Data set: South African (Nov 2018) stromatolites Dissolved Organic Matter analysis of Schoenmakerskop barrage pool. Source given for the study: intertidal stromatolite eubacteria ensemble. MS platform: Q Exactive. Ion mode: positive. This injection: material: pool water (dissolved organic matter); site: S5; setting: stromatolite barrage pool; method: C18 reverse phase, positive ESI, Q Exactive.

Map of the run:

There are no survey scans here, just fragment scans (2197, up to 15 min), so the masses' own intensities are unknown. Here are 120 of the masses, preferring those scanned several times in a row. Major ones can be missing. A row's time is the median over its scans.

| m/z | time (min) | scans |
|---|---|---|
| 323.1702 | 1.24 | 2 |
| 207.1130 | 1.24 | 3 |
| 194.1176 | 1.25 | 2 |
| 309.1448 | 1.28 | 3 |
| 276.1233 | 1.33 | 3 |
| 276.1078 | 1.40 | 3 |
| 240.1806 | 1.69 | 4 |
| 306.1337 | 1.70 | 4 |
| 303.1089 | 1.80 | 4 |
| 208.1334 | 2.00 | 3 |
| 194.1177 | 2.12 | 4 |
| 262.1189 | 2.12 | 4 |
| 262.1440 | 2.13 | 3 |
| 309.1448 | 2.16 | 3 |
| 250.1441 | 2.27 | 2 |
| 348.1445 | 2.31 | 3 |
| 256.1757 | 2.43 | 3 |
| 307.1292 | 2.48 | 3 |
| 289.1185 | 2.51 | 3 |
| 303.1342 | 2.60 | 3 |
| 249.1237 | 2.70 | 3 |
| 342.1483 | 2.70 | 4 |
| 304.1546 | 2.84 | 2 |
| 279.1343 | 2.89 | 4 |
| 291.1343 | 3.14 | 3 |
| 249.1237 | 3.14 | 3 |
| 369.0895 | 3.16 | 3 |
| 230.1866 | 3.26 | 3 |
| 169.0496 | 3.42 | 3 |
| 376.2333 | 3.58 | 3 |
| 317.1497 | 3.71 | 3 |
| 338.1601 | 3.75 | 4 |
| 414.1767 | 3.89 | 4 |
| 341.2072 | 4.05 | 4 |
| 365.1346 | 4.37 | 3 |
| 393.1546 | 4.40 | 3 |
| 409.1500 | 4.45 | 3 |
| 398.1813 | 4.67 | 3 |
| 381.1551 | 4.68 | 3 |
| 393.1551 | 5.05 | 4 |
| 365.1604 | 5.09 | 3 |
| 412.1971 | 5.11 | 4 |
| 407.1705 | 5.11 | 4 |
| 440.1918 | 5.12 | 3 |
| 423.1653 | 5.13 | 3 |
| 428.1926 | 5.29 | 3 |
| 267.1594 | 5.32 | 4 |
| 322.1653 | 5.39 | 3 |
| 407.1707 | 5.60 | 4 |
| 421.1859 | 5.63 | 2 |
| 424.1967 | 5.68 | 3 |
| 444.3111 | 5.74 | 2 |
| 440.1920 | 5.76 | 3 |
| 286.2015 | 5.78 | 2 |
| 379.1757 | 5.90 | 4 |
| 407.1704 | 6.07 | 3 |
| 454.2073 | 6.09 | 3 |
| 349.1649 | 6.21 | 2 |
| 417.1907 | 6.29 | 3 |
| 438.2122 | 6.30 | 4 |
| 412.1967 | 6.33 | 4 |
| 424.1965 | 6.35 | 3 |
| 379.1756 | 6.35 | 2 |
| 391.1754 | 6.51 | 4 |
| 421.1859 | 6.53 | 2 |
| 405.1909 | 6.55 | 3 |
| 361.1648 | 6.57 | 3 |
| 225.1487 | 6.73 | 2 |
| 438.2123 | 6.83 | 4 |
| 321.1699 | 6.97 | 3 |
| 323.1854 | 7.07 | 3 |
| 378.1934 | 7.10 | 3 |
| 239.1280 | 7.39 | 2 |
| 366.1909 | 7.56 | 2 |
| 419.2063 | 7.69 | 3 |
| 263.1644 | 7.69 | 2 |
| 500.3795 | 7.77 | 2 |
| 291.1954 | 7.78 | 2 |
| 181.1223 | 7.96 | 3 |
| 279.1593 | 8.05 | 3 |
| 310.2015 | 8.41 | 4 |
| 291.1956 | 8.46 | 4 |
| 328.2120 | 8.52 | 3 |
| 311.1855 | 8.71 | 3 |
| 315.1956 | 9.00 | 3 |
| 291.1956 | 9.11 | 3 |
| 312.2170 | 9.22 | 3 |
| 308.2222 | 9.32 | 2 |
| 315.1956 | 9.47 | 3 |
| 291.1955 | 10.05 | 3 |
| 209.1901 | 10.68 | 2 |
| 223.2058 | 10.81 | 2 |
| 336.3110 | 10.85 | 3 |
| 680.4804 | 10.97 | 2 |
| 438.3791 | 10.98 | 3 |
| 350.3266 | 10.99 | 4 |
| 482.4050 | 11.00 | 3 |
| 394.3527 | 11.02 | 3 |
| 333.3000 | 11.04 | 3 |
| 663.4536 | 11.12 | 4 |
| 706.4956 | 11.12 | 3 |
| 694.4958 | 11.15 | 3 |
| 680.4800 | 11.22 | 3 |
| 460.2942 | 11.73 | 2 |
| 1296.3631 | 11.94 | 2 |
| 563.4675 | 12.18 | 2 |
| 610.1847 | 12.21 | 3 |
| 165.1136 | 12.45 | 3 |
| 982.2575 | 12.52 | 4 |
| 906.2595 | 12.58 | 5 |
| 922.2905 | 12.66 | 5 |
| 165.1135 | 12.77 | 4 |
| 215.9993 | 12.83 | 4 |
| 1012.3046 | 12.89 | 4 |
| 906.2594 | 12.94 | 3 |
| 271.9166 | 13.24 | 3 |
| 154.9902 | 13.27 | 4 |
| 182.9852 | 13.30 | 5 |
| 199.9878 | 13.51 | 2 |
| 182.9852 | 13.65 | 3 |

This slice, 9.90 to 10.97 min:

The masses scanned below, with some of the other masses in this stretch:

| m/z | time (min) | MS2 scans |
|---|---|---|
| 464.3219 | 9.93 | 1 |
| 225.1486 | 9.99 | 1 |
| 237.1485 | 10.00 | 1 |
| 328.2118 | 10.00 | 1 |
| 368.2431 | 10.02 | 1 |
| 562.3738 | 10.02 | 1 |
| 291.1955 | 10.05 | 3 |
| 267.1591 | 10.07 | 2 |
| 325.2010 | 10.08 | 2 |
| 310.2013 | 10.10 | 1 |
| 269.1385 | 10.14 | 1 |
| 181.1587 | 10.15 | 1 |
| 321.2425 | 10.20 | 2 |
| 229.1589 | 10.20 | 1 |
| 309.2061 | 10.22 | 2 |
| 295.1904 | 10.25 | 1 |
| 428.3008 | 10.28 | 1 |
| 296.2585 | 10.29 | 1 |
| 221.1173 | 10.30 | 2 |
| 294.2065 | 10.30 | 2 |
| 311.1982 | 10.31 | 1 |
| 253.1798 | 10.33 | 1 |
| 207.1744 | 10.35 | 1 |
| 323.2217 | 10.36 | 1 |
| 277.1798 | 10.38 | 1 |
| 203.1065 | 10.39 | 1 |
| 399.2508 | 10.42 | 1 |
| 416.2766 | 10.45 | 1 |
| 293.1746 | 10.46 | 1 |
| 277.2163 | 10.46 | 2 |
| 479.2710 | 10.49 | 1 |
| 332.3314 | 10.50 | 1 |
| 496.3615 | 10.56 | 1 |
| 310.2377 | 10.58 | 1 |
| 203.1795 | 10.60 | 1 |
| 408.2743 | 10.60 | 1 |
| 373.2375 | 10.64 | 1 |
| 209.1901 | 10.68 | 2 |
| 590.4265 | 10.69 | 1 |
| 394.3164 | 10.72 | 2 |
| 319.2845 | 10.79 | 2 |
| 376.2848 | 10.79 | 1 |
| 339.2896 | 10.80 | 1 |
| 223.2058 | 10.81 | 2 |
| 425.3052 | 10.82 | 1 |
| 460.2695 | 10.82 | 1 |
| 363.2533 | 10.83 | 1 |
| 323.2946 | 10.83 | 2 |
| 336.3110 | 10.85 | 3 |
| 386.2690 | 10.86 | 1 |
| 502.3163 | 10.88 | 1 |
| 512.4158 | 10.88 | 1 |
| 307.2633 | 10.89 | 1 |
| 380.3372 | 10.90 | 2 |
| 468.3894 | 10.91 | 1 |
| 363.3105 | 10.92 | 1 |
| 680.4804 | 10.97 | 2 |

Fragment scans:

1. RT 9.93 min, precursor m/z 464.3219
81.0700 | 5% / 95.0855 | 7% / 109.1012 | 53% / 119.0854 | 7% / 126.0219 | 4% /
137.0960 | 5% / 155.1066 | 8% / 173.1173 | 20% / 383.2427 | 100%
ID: C23H46NO8+; most likely C23H42O8 as [M+NH4]+. No structure assigned.
Annotated peaks: m/z 81.0700 C6H9+ | m/z 95.0855 C7H11+ | m/z 109.1012 C8H13+ | m/z 119.0854 C9H11+ | m/z 137.0960 C9H13O+ | m/z 155.1066 C9H15O2+ | m/z 173.1173 C9H17O3+ | m/z 383.2427 C21H35O6+

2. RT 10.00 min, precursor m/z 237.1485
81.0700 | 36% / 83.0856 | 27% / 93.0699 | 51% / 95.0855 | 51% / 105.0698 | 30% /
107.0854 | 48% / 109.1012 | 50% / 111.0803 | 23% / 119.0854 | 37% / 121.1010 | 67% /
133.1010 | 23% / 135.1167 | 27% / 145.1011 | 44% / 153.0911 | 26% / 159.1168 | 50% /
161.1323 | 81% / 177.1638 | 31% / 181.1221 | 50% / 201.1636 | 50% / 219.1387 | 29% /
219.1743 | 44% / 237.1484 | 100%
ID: Level 3: related to the [M+H]+ ion of 6-Oxocativic acid, CC1=CC(=O)C2C(C)(C)CCCC2(C)C1CCC(C)CC(=O)O, with -C6H12 (-84.0939 Da). Formula C14H20O3, [M+H]+. The formula is firmer than the structure.
Annotated peaks: m/z 81.0700 C6H9+ | m/z 83.0856 C6H11+ | m/z 93.0699 C7H9+ | m/z 95.0855 C7H11+ | m/z 105.0698 C8H9+ | m/z 107.0854 C8H11+ | m/z 109.1012 C8H13+ | m/z 119.0854 C9H11+ | m/z 135.1167 C10H15+ | m/z 145.1011 C11H13+ (loss of C3H8O3) | m/z 159.1168 C12H15+ (loss of C2H6O3) | m/z 161.1323 C12H17+ (loss of C2H4O3) | m/z 219.1387 C14H19O2+ (loss of H2O) | m/z 237.1484 C14H21O3+ (precursor)

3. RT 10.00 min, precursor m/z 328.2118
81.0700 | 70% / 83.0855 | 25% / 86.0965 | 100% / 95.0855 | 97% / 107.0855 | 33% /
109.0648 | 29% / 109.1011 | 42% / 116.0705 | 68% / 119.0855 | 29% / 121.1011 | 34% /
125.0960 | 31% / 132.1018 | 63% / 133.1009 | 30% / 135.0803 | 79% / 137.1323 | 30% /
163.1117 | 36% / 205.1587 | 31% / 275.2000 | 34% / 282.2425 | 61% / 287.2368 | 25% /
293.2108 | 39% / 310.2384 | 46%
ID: Best ion formula, uncertain: C17H30NO5+.
Annotated peaks: m/z 81.0700 C6H9+ | m/z 83.0855 C6H11+ | m/z 95.0855 C7H11+ | m/z 107.0855 C8H11+ | m/z 109.0648 C7H9O+ | m/z 109.1011 C8H13+ | m/z 119.0855 C9H11+ | m/z 125.0960 C8H13O+ | m/z 135.0803 C9H11O+ | m/z 137.1323 C10H17+ | m/z 163.1117 C11H15O+ | m/z 205.1587 C14H21O+

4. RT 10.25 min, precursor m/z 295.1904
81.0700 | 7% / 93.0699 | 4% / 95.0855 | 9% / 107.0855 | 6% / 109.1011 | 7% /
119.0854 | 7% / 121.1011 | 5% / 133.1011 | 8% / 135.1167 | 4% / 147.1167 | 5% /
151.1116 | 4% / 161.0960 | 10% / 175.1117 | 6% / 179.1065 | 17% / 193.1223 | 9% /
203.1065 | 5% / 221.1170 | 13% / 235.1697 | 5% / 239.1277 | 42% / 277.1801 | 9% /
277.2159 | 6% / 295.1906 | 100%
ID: Composition C17H27O4+; not identified further.
Annotated peaks: m/z 81.0700 C6H9+ | m/z 93.0699 C7H9+ | m/z 95.0855 C7H11+ | m/z 107.0855 C8H11+ | m/z 109.1011 C8H13+ | m/z 119.0854 C9H11+ | m/z 135.1167 C10H15+ | m/z 147.1167 C11H15+ | m/z 151.1116 C10H15O+ | m/z 161.0960 C11H13O+ | m/z 175.1117 C12H15O+ | m/z 179.1065 C11H15O2+ | m/z 193.1223 C12H17O2+ | m/z 221.1170 C13H17O3+ (loss of C4H10O) | m/z 235.1697 C15H23O2+ (loss of C2H4O2) | m/z 239.1277 C13H19O4+ (loss of C4H8) | m/z 277.1801 C17H25O3+ (loss of H2O) | m/z 295.1906 C17H27O4+ (precursor)

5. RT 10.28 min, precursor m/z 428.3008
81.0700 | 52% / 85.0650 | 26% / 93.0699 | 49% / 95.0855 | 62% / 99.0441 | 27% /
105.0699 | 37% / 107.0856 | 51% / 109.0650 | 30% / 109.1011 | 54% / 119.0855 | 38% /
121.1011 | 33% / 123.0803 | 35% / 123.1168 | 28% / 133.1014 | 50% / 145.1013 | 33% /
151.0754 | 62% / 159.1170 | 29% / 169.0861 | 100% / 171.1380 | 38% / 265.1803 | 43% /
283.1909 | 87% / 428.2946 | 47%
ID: Composition C23H42NO6+; not identified further.
Annotated peaks: m/z 81.0700 C6H9+ | m/z 85.0650 C5H9O+ | m/z 93.0699 C7H9+ | m/z 95.0855 C7H11+ | m/z 99.0441 C5H7O2+ | m/z 105.0699 C8H9+ | m/z 107.0856 C8H11+ | m/z 109.0650 C7H9O+ | m/z 109.1011 C8H13+ | m/z 119.0855 C9H11+ | m/z 123.1168 C9H15+ | m/z 145.1013 C11H13+ | m/z 151.0754 C9H11O2+ | m/z 159.1170 C12H15+ | m/z 169.0861 C9H13O3+ | m/z 171.1380 C10H19O2+ | m/z 265.1803 C16H25O3+ | m/z 283.1909 C16H27O4+

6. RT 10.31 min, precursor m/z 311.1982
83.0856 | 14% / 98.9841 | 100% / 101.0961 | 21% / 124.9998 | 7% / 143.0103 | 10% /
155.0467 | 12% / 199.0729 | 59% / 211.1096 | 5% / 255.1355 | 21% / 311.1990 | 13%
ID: C14H32O5P+; most likely C14H31O5P as [M+H]+. No structure assigned. Likely class: Organic phosphoric acids and derivatives.
Ranked candidates for C14H31O5P [M+H]+: CCCCOCCOP(=O)(OCCCC)OCCCC (in silico) 0.21 | not listed 0.79
Annotated peaks: m/z 83.0856 C6H11+ | m/z 98.9841 H4O4P+ | m/z 101.0961 C6H13O+ | m/z 124.9998 C2H6O4P+ | m/z 143.0103 C2H8O5P+ | m/z 155.0467 C4H12O4P+ | m/z 199.0729 C6H16O5P+ | m/z 211.1096 C8H20O4P+ | m/z 255.1355 C10H24O5P+ (loss of C4H8) | m/z 311.1990 C14H32O5P+ (precursor)

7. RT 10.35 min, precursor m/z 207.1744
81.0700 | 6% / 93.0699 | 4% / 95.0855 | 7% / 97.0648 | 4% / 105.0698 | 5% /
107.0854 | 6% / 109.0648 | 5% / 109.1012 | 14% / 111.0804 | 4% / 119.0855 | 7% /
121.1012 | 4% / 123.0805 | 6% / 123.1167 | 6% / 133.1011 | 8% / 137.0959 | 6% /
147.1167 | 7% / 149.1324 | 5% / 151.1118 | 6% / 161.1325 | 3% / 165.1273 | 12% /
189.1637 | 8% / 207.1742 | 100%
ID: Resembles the [M+H]+ spectrum of b-Caryophyllene oxide (C=C1CCC2OC2(C)CCC2C1CC2(C)C, m/z 221.1900); the precursor differs by -CH2. Ion C14H23O+, neutral C14H22O. Probably one CH2 fewer (demethylated form or lower homolog); the site is not known. The formula is firmer than the structure.
Annotated peaks: m/z 81.0700 C6H9+ | m/z 93.0699 C7H9+ | m/z 95.0855 C7H11+ | m/z 97.0648 C6H9O+ | m/z 105.0698 C8H9+ | m/z 107.0854 C8H11+ | m/z 109.0648 C7H9O+ (loss of C7H14) | m/z 109.1012 C8H13+ (loss of C6H10O) | m/z 111.0804 C7H11O+ (loss of C7H12) | m/z 119.0855 C9H11+ (loss of C5H12O) | m/z 123.1167 C9H15+ (loss of C5H8O) | m/z 137.0959 C9H13O+ (loss of C5H10) | m/z 147.1167 C11H15+ (loss of C3H8O) | m/z 149.1324 C11H17+ (loss of C3H6O) | m/z 151.1118 C10H15O+ (loss of C4H8) | m/z 161.1325 C12H17+ (loss of C2H6O) | m/z 165.1273 C11H17O+ (loss of C3H6) | m/z 189.1637 C14H21+ (loss of H2O) | m/z 207.1742 C14H23O+ (precursor)

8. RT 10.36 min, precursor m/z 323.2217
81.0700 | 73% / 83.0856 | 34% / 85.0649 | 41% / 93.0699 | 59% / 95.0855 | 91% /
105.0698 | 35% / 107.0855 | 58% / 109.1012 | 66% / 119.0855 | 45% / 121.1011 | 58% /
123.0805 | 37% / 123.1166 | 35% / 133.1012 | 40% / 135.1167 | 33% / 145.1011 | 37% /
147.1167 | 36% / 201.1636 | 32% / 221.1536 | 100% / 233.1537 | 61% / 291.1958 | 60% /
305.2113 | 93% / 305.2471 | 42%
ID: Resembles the [M+H-H2O]+ spectrum of FA 18:3;O2 (m/z 293.2111); the precursor differs by +CH2O. That gives C19H31O4+. The scaffold is a hypothesis.
Annotated peaks: m/z 81.0700 C6H9+ | m/z 83.0856 C6H11+ | m/z 85.0649 C5H9O+ | m/z 93.0699 C7H9+ | m/z 95.0855 C7H11+ | m/z 105.0698 C8H9+ | m/z 107.0855 C8H11+ | m/z 109.1012 C8H13+ | m/z 119.0855 C9H11+ | m/z 123.1166 C9H15+ | m/z 135.1167 C10H15+ | m/z 145.1011 C11H13+ | m/z 147.1167 C11H15+ | m/z 305.2113 C19H29O3+ (loss of H2O)

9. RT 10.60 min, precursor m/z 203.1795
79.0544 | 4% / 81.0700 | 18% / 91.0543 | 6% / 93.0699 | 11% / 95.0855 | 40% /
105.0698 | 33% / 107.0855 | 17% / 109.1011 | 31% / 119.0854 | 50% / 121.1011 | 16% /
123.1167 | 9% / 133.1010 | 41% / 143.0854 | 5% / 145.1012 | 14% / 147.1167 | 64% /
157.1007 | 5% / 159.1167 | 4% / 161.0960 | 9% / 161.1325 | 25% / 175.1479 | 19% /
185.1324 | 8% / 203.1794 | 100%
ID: Composition C15H23+; not identified further.
Annotated peaks: m/z 79.0544 C6H7+ | m/z 81.0700 C6H9+ | m/z 91.0543 C7H7+ | m/z 93.0699 C7H9+ | m/z 95.0855 C7H11+ | m/z 105.0698 C8H9+ (loss of C7H14) | m/z 107.0855 C8H11+ (loss of C7H12) | m/z 109.1011 C8H13+ (loss of C7H10) | m/z 119.0854 C9H11+ (loss of C6H12) | m/z 123.1167 C9H15+ (loss of C6H8) | m/z 145.1012 C11H13+ (loss of C4H10) | m/z 147.1167 C11H15+ (loss of C4H8) | m/z 159.1167 C12H15+ (loss of C3H8) | m/z 161.1325 C12H17+ (loss of C3H6) | m/z 175.1479 C13H19+ (loss of C2H4) | m/z 203.1794 C15H23+ (precursor)

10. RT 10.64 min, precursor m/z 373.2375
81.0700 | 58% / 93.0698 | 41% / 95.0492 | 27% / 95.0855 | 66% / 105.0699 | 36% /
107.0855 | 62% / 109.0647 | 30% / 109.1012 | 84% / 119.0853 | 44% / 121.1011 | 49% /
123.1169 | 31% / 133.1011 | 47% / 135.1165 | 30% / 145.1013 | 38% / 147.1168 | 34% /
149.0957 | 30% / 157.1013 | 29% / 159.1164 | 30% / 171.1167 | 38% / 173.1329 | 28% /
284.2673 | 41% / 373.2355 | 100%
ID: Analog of 7-ethenyl-1,4a,7-trimethyl-6-oxo-2,3,4,8,8a,9,10,10a-octahydrophenanthrene-1-carboxylic acid (C=CC1(C)CC2CCC3C(C)(C(=O)O)CCCC3(C)C2=CC1=O); mass difference +56.0262, +C3H4O. Ion C23H33O4+, neutral C23H32O4. Treat the relationship as a lead only.
Annotated peaks: m/z 81.0700 C6H9+ | m/z 93.0698 C7H9+ | m/z 95.0855 C7H11+ | m/z 105.0699 C8H9+ | m/z 107.0855 C8H11+ | m/z 109.1012 C8H13+ | m/z 119.0853 C9H11+ | m/z 123.1169 C9H15+ | m/z 135.1165 C10H15+ | m/z 145.1013 C11H13+ | m/z 147.1168 C11H15+ | m/z 149.0957 C10H13O+ | m/z 157.1013 C12H13+ | m/z 159.1164 C12H15+ | m/z 171.1167 C13H15+ | m/z 173.1329 C13H17+ | m/z 373.2355 C23H33O4+ (precursor)

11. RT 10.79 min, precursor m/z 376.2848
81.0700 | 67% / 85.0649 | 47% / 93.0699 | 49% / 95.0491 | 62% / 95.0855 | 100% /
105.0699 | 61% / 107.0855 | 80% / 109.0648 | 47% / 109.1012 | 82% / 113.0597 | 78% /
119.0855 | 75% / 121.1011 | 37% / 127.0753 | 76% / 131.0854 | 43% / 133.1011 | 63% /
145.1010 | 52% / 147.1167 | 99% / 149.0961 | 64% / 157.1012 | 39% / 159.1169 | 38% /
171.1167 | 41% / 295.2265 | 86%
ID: C23H38NO3+; most likely C23H34O3 as [M+NH4]+. No structure assigned.
Annotated peaks: m/z 81.0700 C6H9+ | m/z 85.0649 C5H9O+ | m/z 93.0699 C7H9+ | m/z 95.0491 C6H7O+ | m/z 95.0855 C7H11+ | m/z 105.0699 C8H9+ | m/z 107.0855 C8H11+ | m/z 109.0648 C7H9O+ | m/z 109.1012 C8H13+ | m/z 113.0597 C6H9O2+ | m/z 119.0855 C9H11+ | m/z 127.0753 C7H11O2+ | m/z 131.0854 C10H11+ | m/z 145.1010 C11H13+ | m/z 147.1167 C11H15+ | m/z 149.0961 C10H13O+ | m/z 157.1012 C12H13+ | m/z 159.1169 C12H15+ | m/z 171.1167 C13H15+ | m/z 295.2265 C18H31O3+ (loss of C5H7N)

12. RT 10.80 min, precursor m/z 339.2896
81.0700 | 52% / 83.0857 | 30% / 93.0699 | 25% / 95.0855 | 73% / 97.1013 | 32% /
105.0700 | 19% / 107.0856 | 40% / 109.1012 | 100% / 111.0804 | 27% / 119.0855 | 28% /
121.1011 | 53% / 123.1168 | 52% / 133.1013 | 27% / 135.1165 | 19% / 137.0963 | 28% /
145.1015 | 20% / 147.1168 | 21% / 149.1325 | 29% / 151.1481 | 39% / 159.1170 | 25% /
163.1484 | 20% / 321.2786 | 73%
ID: Level 3: related to FA 20:2, with +CH2O (+30.0106 Da). Likely C21H38O3, observed as [M+H]+. The link is tentative.
Annotated peaks: m/z 81.0700 C6H9+ | m/z 83.0857 C6H11+ | m/z 93.0699 C7H9+ | m/z 95.0855 C7H11+ | m/z 97.1013 C7H13+ | m/z 105.0700 C8H9+ | m/z 107.0856 C8H11+ | m/z 109.1012 C8H13+ | m/z 111.0804 C7H11O+ | m/z 119.0855 C9H11+ | m/z 123.1168 C9H15+ | m/z 135.1165 C10H15+ | m/z 137.0963 C9H13O+ | m/z 147.1168 C11H15+ | m/z 149.1325 C11H17+ | m/z 151.1481 C11H19+ | m/z 163.1484 C12H19+ | m/z 321.2786 C21H37O2+ (loss of H2O)

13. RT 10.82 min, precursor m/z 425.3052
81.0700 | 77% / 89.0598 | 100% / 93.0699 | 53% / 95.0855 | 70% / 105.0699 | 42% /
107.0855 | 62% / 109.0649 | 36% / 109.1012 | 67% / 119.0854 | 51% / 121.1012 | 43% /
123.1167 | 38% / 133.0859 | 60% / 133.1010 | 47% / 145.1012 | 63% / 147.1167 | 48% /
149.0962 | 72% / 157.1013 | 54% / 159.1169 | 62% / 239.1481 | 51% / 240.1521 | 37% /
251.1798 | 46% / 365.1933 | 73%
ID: Composition C28H41O3+; not identified further.
Annotated peaks: m/z 81.0700 C6H9+ | m/z 93.0699 C7H9+ | m/z 95.0855 C7H11+ | m/z 105.0699 C8H9+ | m/z 107.0855 C8H11+ | m/z 109.0649 C7H9O+ | m/z 109.1012 C8H13+ | m/z 119.0854 C9H11+ | m/z 123.1167 C9H15+ | m/z 145.1012 C11H13+ | m/z 147.1167 C11H15+ | m/z 149.0962 C10H13O+ | m/z 157.1013 C12H13+ | m/z 159.1169 C12H15+ | m/z 251.1798 C19H23+

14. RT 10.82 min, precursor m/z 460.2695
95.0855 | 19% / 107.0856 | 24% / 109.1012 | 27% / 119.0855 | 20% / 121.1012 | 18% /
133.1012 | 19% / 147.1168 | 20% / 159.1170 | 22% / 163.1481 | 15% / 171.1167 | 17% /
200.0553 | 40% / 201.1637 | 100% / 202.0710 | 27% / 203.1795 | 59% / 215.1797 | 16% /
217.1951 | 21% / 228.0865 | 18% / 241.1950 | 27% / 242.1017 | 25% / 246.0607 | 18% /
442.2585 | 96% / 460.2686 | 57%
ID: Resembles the [M+H]+ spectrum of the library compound (CC=C(C)C1C=CC2CC(C)CC(C)C2C1C(O)=C1C(=O)NC(CC(C)(O)C(=O)O)C1=O, m/z 446.2537); the precursor differs by +CH2. Formula C26H37NO6, [M+H]+. Treat the relationship as a lead only.
Annotated peaks: m/z 95.0855 C7H11+ | m/z 107.0856 C8H11+ | m/z 109.1012 C8H13+ | m/z 119.0855 C9H11+ | m/z 147.1168 C11H15+ | m/z 159.1170 C12H15+ | m/z 163.1481 C12H19+ | m/z 171.1167 C13H15+ | m/z 200.0553 C8H10NO5+ | m/z 201.1637 C15H21+ | m/z 202.0710 C8H12NO5+ | m/z 203.1795 C15H23+ | m/z 215.1797 C16H23+ | m/z 217.1951 C16H25+ | m/z 228.0865 C10H14NO5+ | m/z 241.1950 C18H25+ | m/z 242.1017 C11H16NO5+ | m/z 442.2585 C26H36NO5+ (loss of H2O) | m/z 460.2686 C26H38NO6+ (precursor)

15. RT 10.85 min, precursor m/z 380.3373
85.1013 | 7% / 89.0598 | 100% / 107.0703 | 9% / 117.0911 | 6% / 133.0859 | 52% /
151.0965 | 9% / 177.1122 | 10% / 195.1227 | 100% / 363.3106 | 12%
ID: [M+NH4]+ of C20H42O5; probably 3,6,9,12-Tetraoxatetracosan-1-ol, CCCCCCCCCCCCOCCOCCOCCOCCO or a near isomer. Likely class: Organooxygen compounds.
Annotated peaks: m/z 85.1013 C6H13+ | m/z 107.0703 C4H11O3+ | m/z 117.0911 C6H13O2+ | m/z 151.0965 C6H15O4+ | m/z 195.1227 C8H19O5+ | m/z 363.3106 C20H43O5+ (loss of NH3)

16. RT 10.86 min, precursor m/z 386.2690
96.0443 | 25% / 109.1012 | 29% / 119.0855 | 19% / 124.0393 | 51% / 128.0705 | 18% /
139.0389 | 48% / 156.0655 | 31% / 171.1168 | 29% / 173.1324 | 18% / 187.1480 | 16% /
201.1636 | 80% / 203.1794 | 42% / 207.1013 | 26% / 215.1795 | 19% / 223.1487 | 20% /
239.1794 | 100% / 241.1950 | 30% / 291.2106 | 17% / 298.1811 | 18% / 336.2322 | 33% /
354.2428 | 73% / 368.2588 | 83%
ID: Composition C24H36NO3+; not identified further.
Ranked candidates for C24H35NO3 [M+H]+: Ascosalipyrrolidinone B, CC=C(C)C1C(C)=CC2CC(C)CC(C)C2C1C(=O)C1=CC(C)(OC)NC1=O 0.17 | CC=C(C)C1C(C)=CC2(C)CC(C)CCC2C1C(=O)C1=CC(C)(OC)NC1=O (in silico) 0.04 | not listed 0.79
Annotated peaks: m/z 96.0443 C5H6NO+ | m/z 109.1012 C8H13+ | m/z 119.0855 C9H11+ | m/z 124.0393 C6H6NO2+ | m/z 128.0705 C6H10NO2+ | m/z 139.0389 C7H7O3+ | m/z 156.0655 C7H10NO3+ | m/z 171.1168 C13H15+ | m/z 173.1324 C13H17+ | m/z 187.1480 C14H19+ | m/z 201.1636 C15H21+ | m/z 203.1794 C15H23+ | m/z 207.1013 C12H15O3+ | m/z 215.1795 C16H23+ | m/z 223.1487 C17H19+ | m/z 239.1794 C18H23+ | m/z 241.1950 C18H25+ | m/z 291.2106 C22H27+ | m/z 336.2322 C23H30NO+ | m/z 354.2428 C23H32NO2+ (loss of CH4O) | m/z 368.2588 C24H34NO2+ (loss of H2O)

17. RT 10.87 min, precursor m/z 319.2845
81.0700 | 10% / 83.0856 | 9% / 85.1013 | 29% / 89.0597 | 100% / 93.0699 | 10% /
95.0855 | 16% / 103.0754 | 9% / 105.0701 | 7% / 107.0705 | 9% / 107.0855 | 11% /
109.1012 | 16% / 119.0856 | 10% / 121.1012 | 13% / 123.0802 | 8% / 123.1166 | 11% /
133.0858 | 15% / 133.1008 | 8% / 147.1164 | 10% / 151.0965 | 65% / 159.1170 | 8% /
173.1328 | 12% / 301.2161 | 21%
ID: Best ion formula, uncertain: C18H39O4+. This scan alone may not settle the call.
Annotated peaks: m/z 81.0700 C6H9+ | m/z 83.0856 C6H11+ | m/z 85.1013 C6H13+ | m/z 93.0699 C7H9+ | m/z 95.0855 C7H11+ | m/z 103.0754 C5H11O2+ | m/z 105.0701 C8H9+ | m/z 107.0705 C4H11O3+ | m/z 107.0855 C8H11+ | m/z 109.1012 C8H13+ | m/z 119.0856 C9H11+ | m/z 123.1166 C9H15+ | m/z 147.1164 C11H15+ | m/z 151.0965 C6H15O4+

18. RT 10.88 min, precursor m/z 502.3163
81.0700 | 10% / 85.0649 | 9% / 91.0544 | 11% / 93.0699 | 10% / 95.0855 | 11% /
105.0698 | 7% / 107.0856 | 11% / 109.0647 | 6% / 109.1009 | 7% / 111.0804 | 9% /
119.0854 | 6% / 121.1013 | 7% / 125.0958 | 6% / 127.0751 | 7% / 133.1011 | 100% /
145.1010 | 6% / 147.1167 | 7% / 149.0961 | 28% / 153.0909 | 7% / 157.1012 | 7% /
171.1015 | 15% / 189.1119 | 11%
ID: Composition C29H44NO6+; not identified further.
Annotated peaks: m/z 81.0700 C6H9+ | m/z 85.0649 C5H9O+ | m/z 91.0544 C7H7+ | m/z 93.0699 C7H9+ | m/z 95.0855 C7H11+ | m/z 105.0698 C8H9+ | m/z 107.0856 C8H11+ | m/z 109.0647 C7H9O+ | m/z 109.1009 C8H13+ | m/z 111.0804 C7H11O+ | m/z 119.0854 C9H11+ | m/z 125.0958 C8H13O+ | m/z 127.0751 C7H11O2+ | m/z 145.1010 C11H13+ | m/z 147.1167 C11H15+ | m/z 149.0961 C10H13O+ | m/z 153.0909 C9H13O2+ | m/z 157.1012 C12H13+ | m/z 171.1015 C9H15O3+ | m/z 189.1119 C9H17O4+

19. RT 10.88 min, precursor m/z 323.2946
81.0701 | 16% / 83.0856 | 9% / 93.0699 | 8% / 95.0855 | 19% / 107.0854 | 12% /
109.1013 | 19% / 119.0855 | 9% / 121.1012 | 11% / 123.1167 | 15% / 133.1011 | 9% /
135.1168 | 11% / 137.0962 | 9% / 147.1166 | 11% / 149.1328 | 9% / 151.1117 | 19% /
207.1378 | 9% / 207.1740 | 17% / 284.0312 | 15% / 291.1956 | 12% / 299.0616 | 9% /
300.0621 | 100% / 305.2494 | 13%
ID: C21H39O2+; most likely C21H38O2 as [M+H]+. No structure assigned.
Annotated peaks: m/z 81.0701 C6H9+ | m/z 83.0856 C6H11+ | m/z 93.0699 C7H9+ | m/z 95.0855 C7H11+ | m/z 107.0854 C8H11+ | m/z 109.1013 C8H13+ | m/z 119.0855 C9H11+ | m/z 123.1167 C9H15+ | m/z 135.1168 C10H15+ | m/z 137.0962 C9H13O+ | m/z 147.1166 C11H15+ | m/z 149.1328 C11H17+ | m/z 151.1117 C10H15O+ | m/z 207.1740 C14H23O+

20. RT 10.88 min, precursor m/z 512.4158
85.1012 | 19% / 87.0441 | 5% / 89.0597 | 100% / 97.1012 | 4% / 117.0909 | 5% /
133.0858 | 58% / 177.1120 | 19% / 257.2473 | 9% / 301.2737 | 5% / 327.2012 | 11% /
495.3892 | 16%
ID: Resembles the [M+NH4]+ spectrum of Polidocanol (CCCCCCCCCCCCOCCOCCOCCOCCOCCOCCOCCOCCOCCO, m/z 600.4681); the precursor differs by -C4H8O2. Formula C26H54O8, [M+NH4]+. The link is tentative.
Annotated peaks: m/z 85.1012 C6H13+ | m/z 87.0441 C4H7O2+ | m/z 89.0597 C4H9O2+ | m/z 97.1012 C7H13+ | m/z 117.0909 C6H13O2+ | m/z 177.1120 C8H17O4+ | m/z 257.2473 C16H33O2+ | m/z 327.2012 C14H31O8+ | m/z 495.3892 C26H55O8+ (loss of NH3)

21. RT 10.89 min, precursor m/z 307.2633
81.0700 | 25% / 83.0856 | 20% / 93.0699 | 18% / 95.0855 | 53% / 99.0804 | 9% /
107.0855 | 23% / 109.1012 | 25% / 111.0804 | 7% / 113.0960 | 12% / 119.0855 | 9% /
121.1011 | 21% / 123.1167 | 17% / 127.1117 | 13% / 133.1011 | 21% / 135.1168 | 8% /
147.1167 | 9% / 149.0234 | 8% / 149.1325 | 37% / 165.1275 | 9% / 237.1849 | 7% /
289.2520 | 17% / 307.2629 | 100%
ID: C20H35O2+; most likely C20H34O2 as [M+H]+. No structure assigned.
Annotated peaks: m/z 81.0700 C6H9+ | m/z 83.0856 C6H11+ | m/z 93.0699 C7H9+ | m/z 95.0855 C7H11+ | m/z 99.0804 C6H11O+ | m/z 107.0855 C8H11+ | m/z 109.1012 C8H13+ | m/z 111.0804 C7H11O+ | m/z 113.0960 C7H13O+ | m/z 119.0855 C9H11+ | m/z 123.1167 C9H15+ | m/z 127.1117 C8H15O+ | m/z 135.1168 C10H15+ | m/z 147.1167 C11H15+ | m/z 149.1325 C11H17+ | m/z 165.1275 C11H17O+ | m/z 237.1849 C15H25O2+ (loss of C5H10) | m/z 289.2520 C20H33O+ (loss of H2O) | m/z 307.2629 C20H35O2+ (precursor)

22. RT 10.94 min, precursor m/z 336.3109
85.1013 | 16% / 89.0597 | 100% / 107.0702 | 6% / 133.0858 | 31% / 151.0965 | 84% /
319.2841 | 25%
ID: [M+NH4]+ of C18H38O4; probably Triethylene Glycol Monododecyl Ether, CCCCCCCCCCCCOCCOCCOCCO or a near isomer. Likely class: Organooxygen compounds.
Annotated peaks: m/z 85.1013 C6H13+ | m/z 107.0702 C4H11O3+ | m/z 151.0965 C6H15O4+ | m/z 319.2841 C18H39O4+ (loss of NH3)

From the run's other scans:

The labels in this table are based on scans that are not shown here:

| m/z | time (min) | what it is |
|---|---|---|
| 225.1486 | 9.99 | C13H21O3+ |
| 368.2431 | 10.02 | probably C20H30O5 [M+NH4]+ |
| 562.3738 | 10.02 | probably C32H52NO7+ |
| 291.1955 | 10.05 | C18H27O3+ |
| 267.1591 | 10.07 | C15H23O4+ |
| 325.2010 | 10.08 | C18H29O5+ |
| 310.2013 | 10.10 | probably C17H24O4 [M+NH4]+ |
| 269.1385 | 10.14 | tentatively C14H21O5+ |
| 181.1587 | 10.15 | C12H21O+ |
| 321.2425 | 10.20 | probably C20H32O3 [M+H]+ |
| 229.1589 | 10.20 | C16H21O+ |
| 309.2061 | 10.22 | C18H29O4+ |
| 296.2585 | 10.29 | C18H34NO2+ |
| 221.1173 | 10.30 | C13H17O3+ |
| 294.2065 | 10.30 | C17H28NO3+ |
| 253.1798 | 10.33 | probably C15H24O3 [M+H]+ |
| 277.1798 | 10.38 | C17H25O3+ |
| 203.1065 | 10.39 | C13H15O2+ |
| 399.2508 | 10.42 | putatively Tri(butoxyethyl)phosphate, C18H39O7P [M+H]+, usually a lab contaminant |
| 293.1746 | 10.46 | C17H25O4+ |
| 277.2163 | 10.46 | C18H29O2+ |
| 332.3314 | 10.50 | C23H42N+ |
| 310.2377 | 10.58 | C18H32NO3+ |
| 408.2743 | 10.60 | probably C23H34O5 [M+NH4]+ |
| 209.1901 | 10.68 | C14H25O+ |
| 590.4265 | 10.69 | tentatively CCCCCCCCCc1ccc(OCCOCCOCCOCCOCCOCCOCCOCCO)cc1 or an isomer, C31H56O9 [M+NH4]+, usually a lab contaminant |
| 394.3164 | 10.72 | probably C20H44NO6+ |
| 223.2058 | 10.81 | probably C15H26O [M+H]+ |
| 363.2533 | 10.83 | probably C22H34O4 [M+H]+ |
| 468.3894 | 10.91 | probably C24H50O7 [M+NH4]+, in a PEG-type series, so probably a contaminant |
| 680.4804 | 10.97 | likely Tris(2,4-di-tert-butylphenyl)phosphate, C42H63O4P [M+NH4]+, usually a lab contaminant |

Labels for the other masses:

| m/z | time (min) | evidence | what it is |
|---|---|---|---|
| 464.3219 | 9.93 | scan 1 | probably C23H42O8 [M+NH4]+ |
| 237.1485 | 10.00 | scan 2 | probably C14H20O3 [M+H]+ |
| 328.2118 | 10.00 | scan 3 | tentatively C17H30NO5+ |
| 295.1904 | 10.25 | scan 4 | C17H27O4+ |
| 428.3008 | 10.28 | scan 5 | C23H42NO6+ |
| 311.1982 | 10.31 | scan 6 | probably C14H31O5P [M+H]+ |
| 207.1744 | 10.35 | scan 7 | probably C14H22O [M+H]+ |
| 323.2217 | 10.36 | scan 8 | C19H31O4+ |
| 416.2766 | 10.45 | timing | probably [M+NH4]+ of the molecule that gives 399.2508 (putatively Tri(butoxyethyl)phosphate), usually a lab contaminant |
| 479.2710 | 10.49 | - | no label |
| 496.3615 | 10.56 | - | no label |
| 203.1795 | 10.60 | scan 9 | C15H23+ |
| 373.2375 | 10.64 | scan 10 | C23H33O4+ |
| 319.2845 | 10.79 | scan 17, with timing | probably [M+H]+ of the molecule that gives 336.3110 (likely Triethylene Glycol Monododecyl Ether or an isomer), usually a lab contaminant |
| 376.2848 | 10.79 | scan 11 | probably C23H34O3 [M+NH4]+ |
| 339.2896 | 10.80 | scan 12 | probably C21H38O3 [M+H]+ |
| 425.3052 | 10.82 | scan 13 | C28H41O3+ |
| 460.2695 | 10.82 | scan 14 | probably C26H37NO6 [M+H]+ |
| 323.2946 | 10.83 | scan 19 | probably C21H38O2 [M+H]+ |
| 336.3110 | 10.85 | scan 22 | likely Triethylene Glycol Monododecyl Ether or an isomer, C18H38O4 [M+NH4]+, usually a lab contaminant |
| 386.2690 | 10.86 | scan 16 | C24H36NO3+ |
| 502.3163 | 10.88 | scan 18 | C29H44NO6+ |
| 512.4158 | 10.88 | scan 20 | probably C26H54O8 [M+NH4]+, in a PEG-type series, so probably a contaminant |
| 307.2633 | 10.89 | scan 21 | probably C20H34O2 [M+H]+ |
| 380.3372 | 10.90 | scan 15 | likely 3,6,9,12-Tetraoxatetracosan-1-ol or an isomer, C20H42O5 [M+NH4]+, usually a lab contaminant |
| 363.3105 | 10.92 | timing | probably [M+H]+ of the molecule that gives 380.3372 (likely 3,6,9,12-Tetraoxatetracosan-1-ol or an isomer), usually a lab contaminant |

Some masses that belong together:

- At 10.42 min, 2 masses probably come from one molecule, putatively Tri(butoxyethyl)phosphate (C18H39O7P), usually a lab contaminant: 399.2508 [M+H]+ and 416.2766 [M+NH4]+.
- At 10.85 min, 2 masses probably come from one molecule, likely Triethylene Glycol Monododecyl Ether or an isomer (C18H38O4), usually a lab contaminant: 336.3110 [M+NH4]+ and 319.2845 [M+H]+.
- At 10.90 min, 2 masses probably come from one molecule, likely 3,6,9,12-Tetraoxatetracosan-1-ol or an isomer (C20H42O5), usually a lab contaminant: 380.3372 [M+NH4]+ and 363.3105 [M+H]+.